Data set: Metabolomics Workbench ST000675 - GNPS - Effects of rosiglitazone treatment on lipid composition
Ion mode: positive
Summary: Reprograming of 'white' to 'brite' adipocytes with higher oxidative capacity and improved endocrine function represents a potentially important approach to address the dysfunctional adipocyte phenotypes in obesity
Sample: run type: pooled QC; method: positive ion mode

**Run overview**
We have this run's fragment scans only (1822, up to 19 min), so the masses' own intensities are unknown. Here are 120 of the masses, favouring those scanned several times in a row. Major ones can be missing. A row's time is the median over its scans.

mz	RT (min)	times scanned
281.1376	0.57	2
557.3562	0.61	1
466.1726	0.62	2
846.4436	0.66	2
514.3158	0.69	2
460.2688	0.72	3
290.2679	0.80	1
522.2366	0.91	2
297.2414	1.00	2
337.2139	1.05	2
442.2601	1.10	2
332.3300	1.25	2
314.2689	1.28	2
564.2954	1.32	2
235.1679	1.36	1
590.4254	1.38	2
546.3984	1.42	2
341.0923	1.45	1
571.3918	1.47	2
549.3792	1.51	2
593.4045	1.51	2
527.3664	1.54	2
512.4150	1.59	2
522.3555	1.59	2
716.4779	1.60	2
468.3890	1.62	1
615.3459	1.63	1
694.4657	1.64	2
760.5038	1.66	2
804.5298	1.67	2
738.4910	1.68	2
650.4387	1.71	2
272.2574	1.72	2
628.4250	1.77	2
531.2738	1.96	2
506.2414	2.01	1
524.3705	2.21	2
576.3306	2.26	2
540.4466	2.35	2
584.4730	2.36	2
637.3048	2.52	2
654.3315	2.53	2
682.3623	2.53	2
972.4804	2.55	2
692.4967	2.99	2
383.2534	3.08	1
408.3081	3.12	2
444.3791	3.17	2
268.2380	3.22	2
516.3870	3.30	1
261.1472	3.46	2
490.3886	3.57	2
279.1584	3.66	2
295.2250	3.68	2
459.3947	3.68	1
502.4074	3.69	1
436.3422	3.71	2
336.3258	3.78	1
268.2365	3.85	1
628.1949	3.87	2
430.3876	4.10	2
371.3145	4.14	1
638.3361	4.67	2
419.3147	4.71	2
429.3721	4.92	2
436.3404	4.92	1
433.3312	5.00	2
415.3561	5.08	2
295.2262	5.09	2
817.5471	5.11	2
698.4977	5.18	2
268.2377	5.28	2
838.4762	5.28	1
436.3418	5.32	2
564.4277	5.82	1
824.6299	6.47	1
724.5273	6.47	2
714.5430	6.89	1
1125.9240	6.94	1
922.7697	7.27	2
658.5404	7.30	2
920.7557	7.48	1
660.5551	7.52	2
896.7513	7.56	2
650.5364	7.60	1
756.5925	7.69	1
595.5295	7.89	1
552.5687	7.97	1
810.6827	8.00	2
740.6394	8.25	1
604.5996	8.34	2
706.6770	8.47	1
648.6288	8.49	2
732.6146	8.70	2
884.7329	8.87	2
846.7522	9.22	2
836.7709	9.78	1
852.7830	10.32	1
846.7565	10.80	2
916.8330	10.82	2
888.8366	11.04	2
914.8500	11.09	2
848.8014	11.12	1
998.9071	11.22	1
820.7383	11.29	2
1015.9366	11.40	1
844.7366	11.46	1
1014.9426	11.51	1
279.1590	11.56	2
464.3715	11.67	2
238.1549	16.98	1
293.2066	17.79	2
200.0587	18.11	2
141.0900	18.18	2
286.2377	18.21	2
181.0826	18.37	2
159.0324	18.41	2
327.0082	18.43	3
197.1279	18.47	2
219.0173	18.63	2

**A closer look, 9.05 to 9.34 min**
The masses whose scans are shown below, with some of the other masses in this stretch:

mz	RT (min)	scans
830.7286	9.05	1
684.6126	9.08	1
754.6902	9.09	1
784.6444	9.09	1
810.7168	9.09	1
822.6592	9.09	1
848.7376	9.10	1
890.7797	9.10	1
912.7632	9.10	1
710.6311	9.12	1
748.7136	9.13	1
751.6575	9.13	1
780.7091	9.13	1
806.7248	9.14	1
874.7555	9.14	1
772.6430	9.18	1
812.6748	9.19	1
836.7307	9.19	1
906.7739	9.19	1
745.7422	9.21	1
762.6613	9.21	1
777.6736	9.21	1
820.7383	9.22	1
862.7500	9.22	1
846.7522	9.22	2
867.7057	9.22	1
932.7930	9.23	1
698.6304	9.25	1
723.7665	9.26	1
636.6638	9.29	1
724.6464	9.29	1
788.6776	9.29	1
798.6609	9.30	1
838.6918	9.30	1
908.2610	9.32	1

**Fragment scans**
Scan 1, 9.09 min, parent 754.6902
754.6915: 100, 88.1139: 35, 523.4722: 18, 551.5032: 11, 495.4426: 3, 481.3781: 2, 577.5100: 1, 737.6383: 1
Precursor ion composition C46H92NO6+; no structure assigned.
Peak assignments:
  754.6915 = C46H92NO6+ (precursor)
  551.5032 = C35H67O4+
  523.4722 = C33H63O4+
  495.4426 = C31H59O4+

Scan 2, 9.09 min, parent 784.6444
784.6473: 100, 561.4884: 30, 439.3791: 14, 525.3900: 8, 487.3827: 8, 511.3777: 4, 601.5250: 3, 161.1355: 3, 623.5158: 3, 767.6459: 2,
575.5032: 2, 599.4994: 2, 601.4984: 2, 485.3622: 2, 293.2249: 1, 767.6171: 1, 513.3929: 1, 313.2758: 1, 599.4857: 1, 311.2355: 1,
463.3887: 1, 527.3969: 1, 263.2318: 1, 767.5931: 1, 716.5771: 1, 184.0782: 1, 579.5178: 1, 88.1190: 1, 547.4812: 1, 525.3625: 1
triacylglycerol; TG 46:6; C49H82O6; [M+NH4]+.
Peak assignments:
  784.6473 = C49H86NO6+ (precursor)
  767.6171 = C49H83O6+ (NH3 lost)
  601.5250 = C39H69O4+ (C10H17NO2 lost)
  599.4994 = C39H67O4+ (C10H19NO2 lost)
  575.5032 = C37H67O4+
  561.4884 = C36H65O4+
  513.3929 = C33H53O4+
  511.3777 = C33H51O4+
  487.3827 = C31H51O4+
  485.3622 = C31H49O4+
  439.3791 = C27H51O4+
  293.2249 = C22H29+

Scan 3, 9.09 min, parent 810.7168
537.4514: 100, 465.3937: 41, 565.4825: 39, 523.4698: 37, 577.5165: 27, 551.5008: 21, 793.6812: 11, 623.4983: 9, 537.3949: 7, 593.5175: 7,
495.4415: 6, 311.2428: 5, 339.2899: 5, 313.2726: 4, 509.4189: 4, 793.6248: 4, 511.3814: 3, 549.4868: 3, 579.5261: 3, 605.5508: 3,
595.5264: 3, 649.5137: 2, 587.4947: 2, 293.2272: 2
Best ion formula, uncertain: C49H96NO7+.
Peak assignments:
  593.5175 = C37H69O5+
  577.5165 = C37H69O4+
  565.4825 = C35H65O5+
  551.5008 = C35H67O4+
  537.4514 = C33H61O5+
  523.4698 = C33H63O4+
  509.4189 = C31H57O5+
  495.4415 = C31H59O4+
  465.3937 = C29H53O4+
  339.2899 = C21H39O3+
  313.2726 = C19H37O3+

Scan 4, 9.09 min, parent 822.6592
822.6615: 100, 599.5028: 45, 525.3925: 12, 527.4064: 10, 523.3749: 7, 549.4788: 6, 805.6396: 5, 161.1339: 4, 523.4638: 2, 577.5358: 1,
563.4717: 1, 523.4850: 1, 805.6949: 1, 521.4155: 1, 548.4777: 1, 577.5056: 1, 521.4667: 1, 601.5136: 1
C52H88NO6+; most likely C52H84O6 as [M+NH4]+. No structure assigned. (p = 0.86). Class: Glycerolipids.
Peak assignments:
  822.6615 = C52H88NO6+ (precursor)
  805.6396 = C52H85O6+ (NH3 lost)
  599.5028 = C39H67O4+
  527.4064 = C34H55O4+
  525.3925 = C34H53O4+
  523.3749 = C34H51O4+
  161.1339 = C12H17+

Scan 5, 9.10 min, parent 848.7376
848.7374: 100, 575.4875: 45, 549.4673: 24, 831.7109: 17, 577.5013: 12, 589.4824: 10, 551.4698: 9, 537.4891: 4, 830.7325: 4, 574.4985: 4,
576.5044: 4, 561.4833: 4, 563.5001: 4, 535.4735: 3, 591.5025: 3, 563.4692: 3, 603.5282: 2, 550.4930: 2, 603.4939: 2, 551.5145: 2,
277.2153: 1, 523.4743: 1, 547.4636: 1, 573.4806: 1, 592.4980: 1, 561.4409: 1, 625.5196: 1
Best ion formula, uncertain: C52H98NO7+. (p = 0.55).
Peak assignments:
  848.7374 = C52H98NO7+ (precursor)
  831.7109 = C52H95O7+ (NH3 lost)
  591.5025 = C37H67O5+
  589.4824 = C37H65O5+
  577.5013 = C33H69O7+
  576.5044 = C36H66NO4+
  575.4875 = C33H67O7+
  563.5001 = C36H67O4+
  563.4692 = C35H63O5+
  551.4698 = C34H63O5+
  537.4891 = C34H65O4+
  535.4735 = C34H63O4+

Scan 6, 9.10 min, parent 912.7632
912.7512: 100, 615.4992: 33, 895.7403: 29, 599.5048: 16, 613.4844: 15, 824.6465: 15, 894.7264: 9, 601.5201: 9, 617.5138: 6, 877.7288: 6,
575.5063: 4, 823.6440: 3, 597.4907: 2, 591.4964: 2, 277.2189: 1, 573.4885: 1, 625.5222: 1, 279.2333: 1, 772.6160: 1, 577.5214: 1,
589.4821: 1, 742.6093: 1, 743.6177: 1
Best ion formula, uncertain: C57H102NO7+.
Peak assignments:
  895.7403 = C57H99O7+ (NH3 lost)
  877.7288 = C57H97O6+ (H2O + NH3 lost)
  617.5138 = C39H69O5+
  615.4992 = C39H67O5+
  613.4844 = C39H65O5+
  601.5201 = C39H69O4+
  599.5048 = C39H67O4+
  597.4907 = C39H65O4+
  591.4964 = C37H67O5+
  575.5063 = C37H67O4+
  277.2189 = C18H29O2+

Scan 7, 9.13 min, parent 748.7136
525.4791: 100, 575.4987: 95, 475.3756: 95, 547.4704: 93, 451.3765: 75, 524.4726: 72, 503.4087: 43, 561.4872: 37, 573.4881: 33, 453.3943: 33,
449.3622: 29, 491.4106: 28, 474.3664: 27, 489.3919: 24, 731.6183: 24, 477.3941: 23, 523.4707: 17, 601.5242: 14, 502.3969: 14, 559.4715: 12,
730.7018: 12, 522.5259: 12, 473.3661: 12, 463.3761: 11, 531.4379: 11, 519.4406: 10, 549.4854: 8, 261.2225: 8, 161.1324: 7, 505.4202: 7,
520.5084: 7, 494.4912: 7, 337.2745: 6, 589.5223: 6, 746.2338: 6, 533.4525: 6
Losses from the precursor: H2O to 730.7018. Low-mass fragments fit 161.1324 C12H17+. Formula: undetermined. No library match.

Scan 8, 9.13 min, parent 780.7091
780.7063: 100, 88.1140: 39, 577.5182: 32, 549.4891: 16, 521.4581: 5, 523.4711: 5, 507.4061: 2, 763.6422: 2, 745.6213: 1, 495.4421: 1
Composition C48H94NO6+; not identified further. (p = 0.97). Class: Glycerolipids.
Peak assignments:
  780.7063 = C48H94NO6+ (precursor)
  577.5182 = C37H69O4+
  549.4891 = C35H65O4+
  523.4711 = C33H63O4+
  521.4581 = C33H61O4+

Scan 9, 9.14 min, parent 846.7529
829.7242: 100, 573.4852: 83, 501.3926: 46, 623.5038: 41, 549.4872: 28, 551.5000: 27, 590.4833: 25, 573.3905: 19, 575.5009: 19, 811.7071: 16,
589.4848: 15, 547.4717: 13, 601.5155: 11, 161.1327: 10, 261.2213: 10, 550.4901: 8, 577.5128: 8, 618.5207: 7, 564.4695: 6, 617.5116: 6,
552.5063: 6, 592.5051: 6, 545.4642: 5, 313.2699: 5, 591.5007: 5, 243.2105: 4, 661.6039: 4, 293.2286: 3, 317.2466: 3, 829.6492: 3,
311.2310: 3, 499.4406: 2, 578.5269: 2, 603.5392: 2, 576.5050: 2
Composition C53H100NO6+; not identified further. (p = 0.96). Class: Glycerolipids.
Peak assignments:
  829.7242 = C53H97O6+ (NH3 lost)
  617.5116 = C39H69O5+
  601.5155 = C39H69O4+
  591.5007 = C37H67O5+
  590.4833 = C36H64NO5+
  589.4848 = C37H65O5+
  575.5009 = C37H67O4+
  573.4852 = C37H65O4+
  551.5000 = C35H67O4+
  549.4872 = C35H65O4+
  547.4717 = C35H63O4+
  261.2213 = C18H29O+
  243.2105 = C18H27+
  161.1327 = C12H17+

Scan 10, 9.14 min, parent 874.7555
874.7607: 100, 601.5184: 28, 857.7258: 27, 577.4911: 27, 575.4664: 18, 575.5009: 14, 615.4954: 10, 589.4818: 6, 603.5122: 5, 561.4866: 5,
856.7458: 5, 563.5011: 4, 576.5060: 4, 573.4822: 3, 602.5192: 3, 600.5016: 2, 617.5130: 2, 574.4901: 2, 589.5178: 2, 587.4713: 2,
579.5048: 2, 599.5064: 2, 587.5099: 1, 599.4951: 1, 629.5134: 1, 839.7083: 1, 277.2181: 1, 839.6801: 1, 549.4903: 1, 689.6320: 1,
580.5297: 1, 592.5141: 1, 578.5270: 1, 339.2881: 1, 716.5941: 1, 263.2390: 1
Losses from the precursor: NH3 to 857.7258, H2O to 856.7458. Formula: undetermined. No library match.

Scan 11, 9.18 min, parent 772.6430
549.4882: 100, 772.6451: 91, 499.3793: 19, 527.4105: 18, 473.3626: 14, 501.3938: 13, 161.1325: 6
Best ion formula, uncertain: C48H86NO6+.
Peak assignments:
  772.6451 = C48H86NO6+ (precursor)
  549.4882 = C35H65O4+
  527.4105 = C34H55O4+
  501.3938 = C32H53O4+
  499.3793 = C32H51O4+
  473.3626 = C30H49O4+
  161.1325 = C12H17+

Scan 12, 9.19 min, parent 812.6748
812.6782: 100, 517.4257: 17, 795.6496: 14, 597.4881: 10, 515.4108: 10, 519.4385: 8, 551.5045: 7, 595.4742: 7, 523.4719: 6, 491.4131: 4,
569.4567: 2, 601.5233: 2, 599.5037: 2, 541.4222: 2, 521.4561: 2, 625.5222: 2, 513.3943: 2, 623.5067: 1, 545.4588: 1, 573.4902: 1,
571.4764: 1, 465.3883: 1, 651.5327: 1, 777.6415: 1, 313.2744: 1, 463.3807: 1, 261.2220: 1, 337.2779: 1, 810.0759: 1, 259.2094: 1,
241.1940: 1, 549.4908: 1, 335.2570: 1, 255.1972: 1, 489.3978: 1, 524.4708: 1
Composition C51H90NO6+; not identified further. (p = 0.96). Class: Glycerolipids.
Peak assignments:
  812.6782 = C51H90NO6+ (precursor)
  795.6496 = C51H87O6+ (NH3 lost)
  777.6415 = C51H85O5+ (H2O + NH3 lost)
  651.5327 = C43H71O4+ (C8H19NO2 lost)
  625.5222 = C41H69O4+ (C10H21NO2 lost)
  623.5067 = C41H67O4+ (C10H23NO2 lost)
  601.5233 = C39H69O4+
  599.5037 = C39H67O4+
  597.4881 = C39H65O4+
  595.4742 = C39H63O4+
  573.4902 = C37H65O4+
  571.4764 = C37H63O4+
  569.4567 = C37H61O4+
  551.5045 = C35H67O4+
  545.4588 = C35H61O4+
  541.4222 = C35H57O4+
  523.4719 = C33H63O4+
  521.4561 = C33H61O4+
  519.4385 = C33H59O4+
  517.4257 = C33H57O4+
  515.4108 = C33H55O4+
  513.3943 = C33H53O4+
  463.3807 = C29H51O4+
  313.2744 = C19H37O3+
  261.2220 = C18H29O+
  241.1940 = C18H25+

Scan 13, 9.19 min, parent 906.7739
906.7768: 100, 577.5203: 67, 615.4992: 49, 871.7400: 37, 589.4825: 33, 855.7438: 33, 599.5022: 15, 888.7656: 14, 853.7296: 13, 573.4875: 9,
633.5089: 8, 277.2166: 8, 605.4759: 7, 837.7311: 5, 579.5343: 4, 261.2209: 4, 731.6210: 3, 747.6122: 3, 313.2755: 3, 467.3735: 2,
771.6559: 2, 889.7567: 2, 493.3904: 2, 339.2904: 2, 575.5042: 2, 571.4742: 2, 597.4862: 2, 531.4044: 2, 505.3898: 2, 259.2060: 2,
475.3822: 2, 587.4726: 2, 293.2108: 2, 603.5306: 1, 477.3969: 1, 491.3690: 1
Composition C55H104NO8+; not identified further. (p = 1.00). Class: Glycerolipids.
Peak assignments:
  906.7768 = C55H104NO8+ (precursor)
  888.7656 = C55H102NO7+ (H2O lost)
  871.7400 = C55H99O7+ (H2O + NH3 lost)
  853.7296 = C55H97O6+ (2 H2O + NH3 lost)
  747.6122 = C46H83O7+ (C9H21NO lost)
  731.6210 = C46H83O6+ (C9H21NO2 lost)
  633.5089 = C39H69O6+
  605.4759 = C37H65O6+
  589.4825 = C37H65O5+
  579.5343 = C37H71O4+
  577.5203 = C37H69O4+
  573.4875 = C37H65O4+
  277.2166 = C18H29O2+
  261.2209 = C18H29O+

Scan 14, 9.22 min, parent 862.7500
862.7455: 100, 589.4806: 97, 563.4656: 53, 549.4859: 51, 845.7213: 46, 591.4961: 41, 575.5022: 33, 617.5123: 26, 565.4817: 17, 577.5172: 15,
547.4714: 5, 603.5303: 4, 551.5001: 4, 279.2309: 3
C53H100NO7+; most likely C53H96O7 as [M+NH4]+. No structure assigned. (p = 0.99). Class: Glycerolipids.
Peak assignments:
  862.7455 = C53H100NO7+ (precursor)
  845.7213 = C53H97O7+ (NH3 lost)
  617.5123 = C39H69O5+
  591.4961 = C37H67O5+
  589.4806 = C37H65O5+
  577.5172 = C37H69O4+
  575.5022 = C37H67O4+
  565.4817 = C35H65O5+
  563.4656 = C35H63O5+
  549.4859 = C35H65O4+
  547.4714 = C35H63O4+

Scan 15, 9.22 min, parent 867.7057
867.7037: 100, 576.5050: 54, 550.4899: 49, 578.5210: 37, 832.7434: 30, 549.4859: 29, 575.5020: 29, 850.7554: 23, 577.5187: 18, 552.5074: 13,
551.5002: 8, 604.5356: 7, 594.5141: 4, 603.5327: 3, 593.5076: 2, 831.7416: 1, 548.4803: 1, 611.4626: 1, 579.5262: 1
Comes out with scan 14, and together they fit one molecule, C53H96O7, as [M+NH4]+ there and [M+Na]+ here. So this ion is probably C53H96NaO7+.

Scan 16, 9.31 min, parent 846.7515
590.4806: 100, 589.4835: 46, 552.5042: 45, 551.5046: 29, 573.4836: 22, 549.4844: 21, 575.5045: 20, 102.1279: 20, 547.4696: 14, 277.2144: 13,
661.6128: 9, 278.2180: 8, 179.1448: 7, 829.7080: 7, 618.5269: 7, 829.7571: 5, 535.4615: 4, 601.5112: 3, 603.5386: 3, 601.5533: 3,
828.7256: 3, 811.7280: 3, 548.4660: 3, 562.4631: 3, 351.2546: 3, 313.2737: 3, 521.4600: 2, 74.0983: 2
Composition C53H100NO6+; not identified further. (p = 0.97). Class: Glycerolipids.
Peak assignments:
  661.6128 = C43H81O4+ (C10H19NO2 lost)
  590.4806 = C36H64NO5+
  589.4835 = C37H65O5+
  575.5045 = C37H67O4+
  552.5042 = C34H66NO4+
  551.5046 = C35H67O4+
  549.4844 = C35H65O4+
  547.4696 = C35H63O4+
  277.2144 = C18H29O2+
  179.1448 = C12H19O+

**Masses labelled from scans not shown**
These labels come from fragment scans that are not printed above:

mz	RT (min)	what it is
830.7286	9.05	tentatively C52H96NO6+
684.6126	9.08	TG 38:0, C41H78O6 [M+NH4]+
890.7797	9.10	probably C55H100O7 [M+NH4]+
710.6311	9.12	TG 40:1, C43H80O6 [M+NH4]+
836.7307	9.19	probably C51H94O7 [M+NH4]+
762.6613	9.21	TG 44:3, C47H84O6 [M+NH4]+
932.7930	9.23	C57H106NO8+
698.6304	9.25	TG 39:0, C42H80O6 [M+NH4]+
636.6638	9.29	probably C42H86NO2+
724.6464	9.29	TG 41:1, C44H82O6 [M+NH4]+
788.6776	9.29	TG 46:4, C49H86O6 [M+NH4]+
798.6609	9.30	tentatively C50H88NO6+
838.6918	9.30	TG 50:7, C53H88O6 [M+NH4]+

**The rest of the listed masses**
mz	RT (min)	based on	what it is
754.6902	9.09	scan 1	C46H92NO6+
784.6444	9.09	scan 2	TG 46:6, C49H82O6 [M+NH4]+
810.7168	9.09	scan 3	tentatively C49H96NO7+
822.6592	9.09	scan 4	probably C52H84O6 [M+NH4]+
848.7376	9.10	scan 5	tentatively C52H98NO7+
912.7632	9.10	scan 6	tentatively C57H102NO7+
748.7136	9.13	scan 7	unknown
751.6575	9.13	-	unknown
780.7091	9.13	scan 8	C48H94NO6+
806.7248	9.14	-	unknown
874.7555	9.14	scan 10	unknown
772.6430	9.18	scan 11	tentatively C48H86NO6+
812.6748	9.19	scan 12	C51H90NO6+
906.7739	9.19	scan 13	C55H104NO8+
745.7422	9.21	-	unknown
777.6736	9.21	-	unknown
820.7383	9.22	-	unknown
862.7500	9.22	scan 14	probably C53H96O7 [M+NH4]+
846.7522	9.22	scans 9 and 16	C53H100NO6+
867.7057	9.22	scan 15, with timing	probably [M+Na]+ of the molecule that gives 862.7500 (C53H96O7)
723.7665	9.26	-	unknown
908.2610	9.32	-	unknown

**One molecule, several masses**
- At 9.22 min, 2 masses probably come from one molecule, C53H96O7: 862.7500 [M+NH4]+ and 867.7057 [M+Na]+.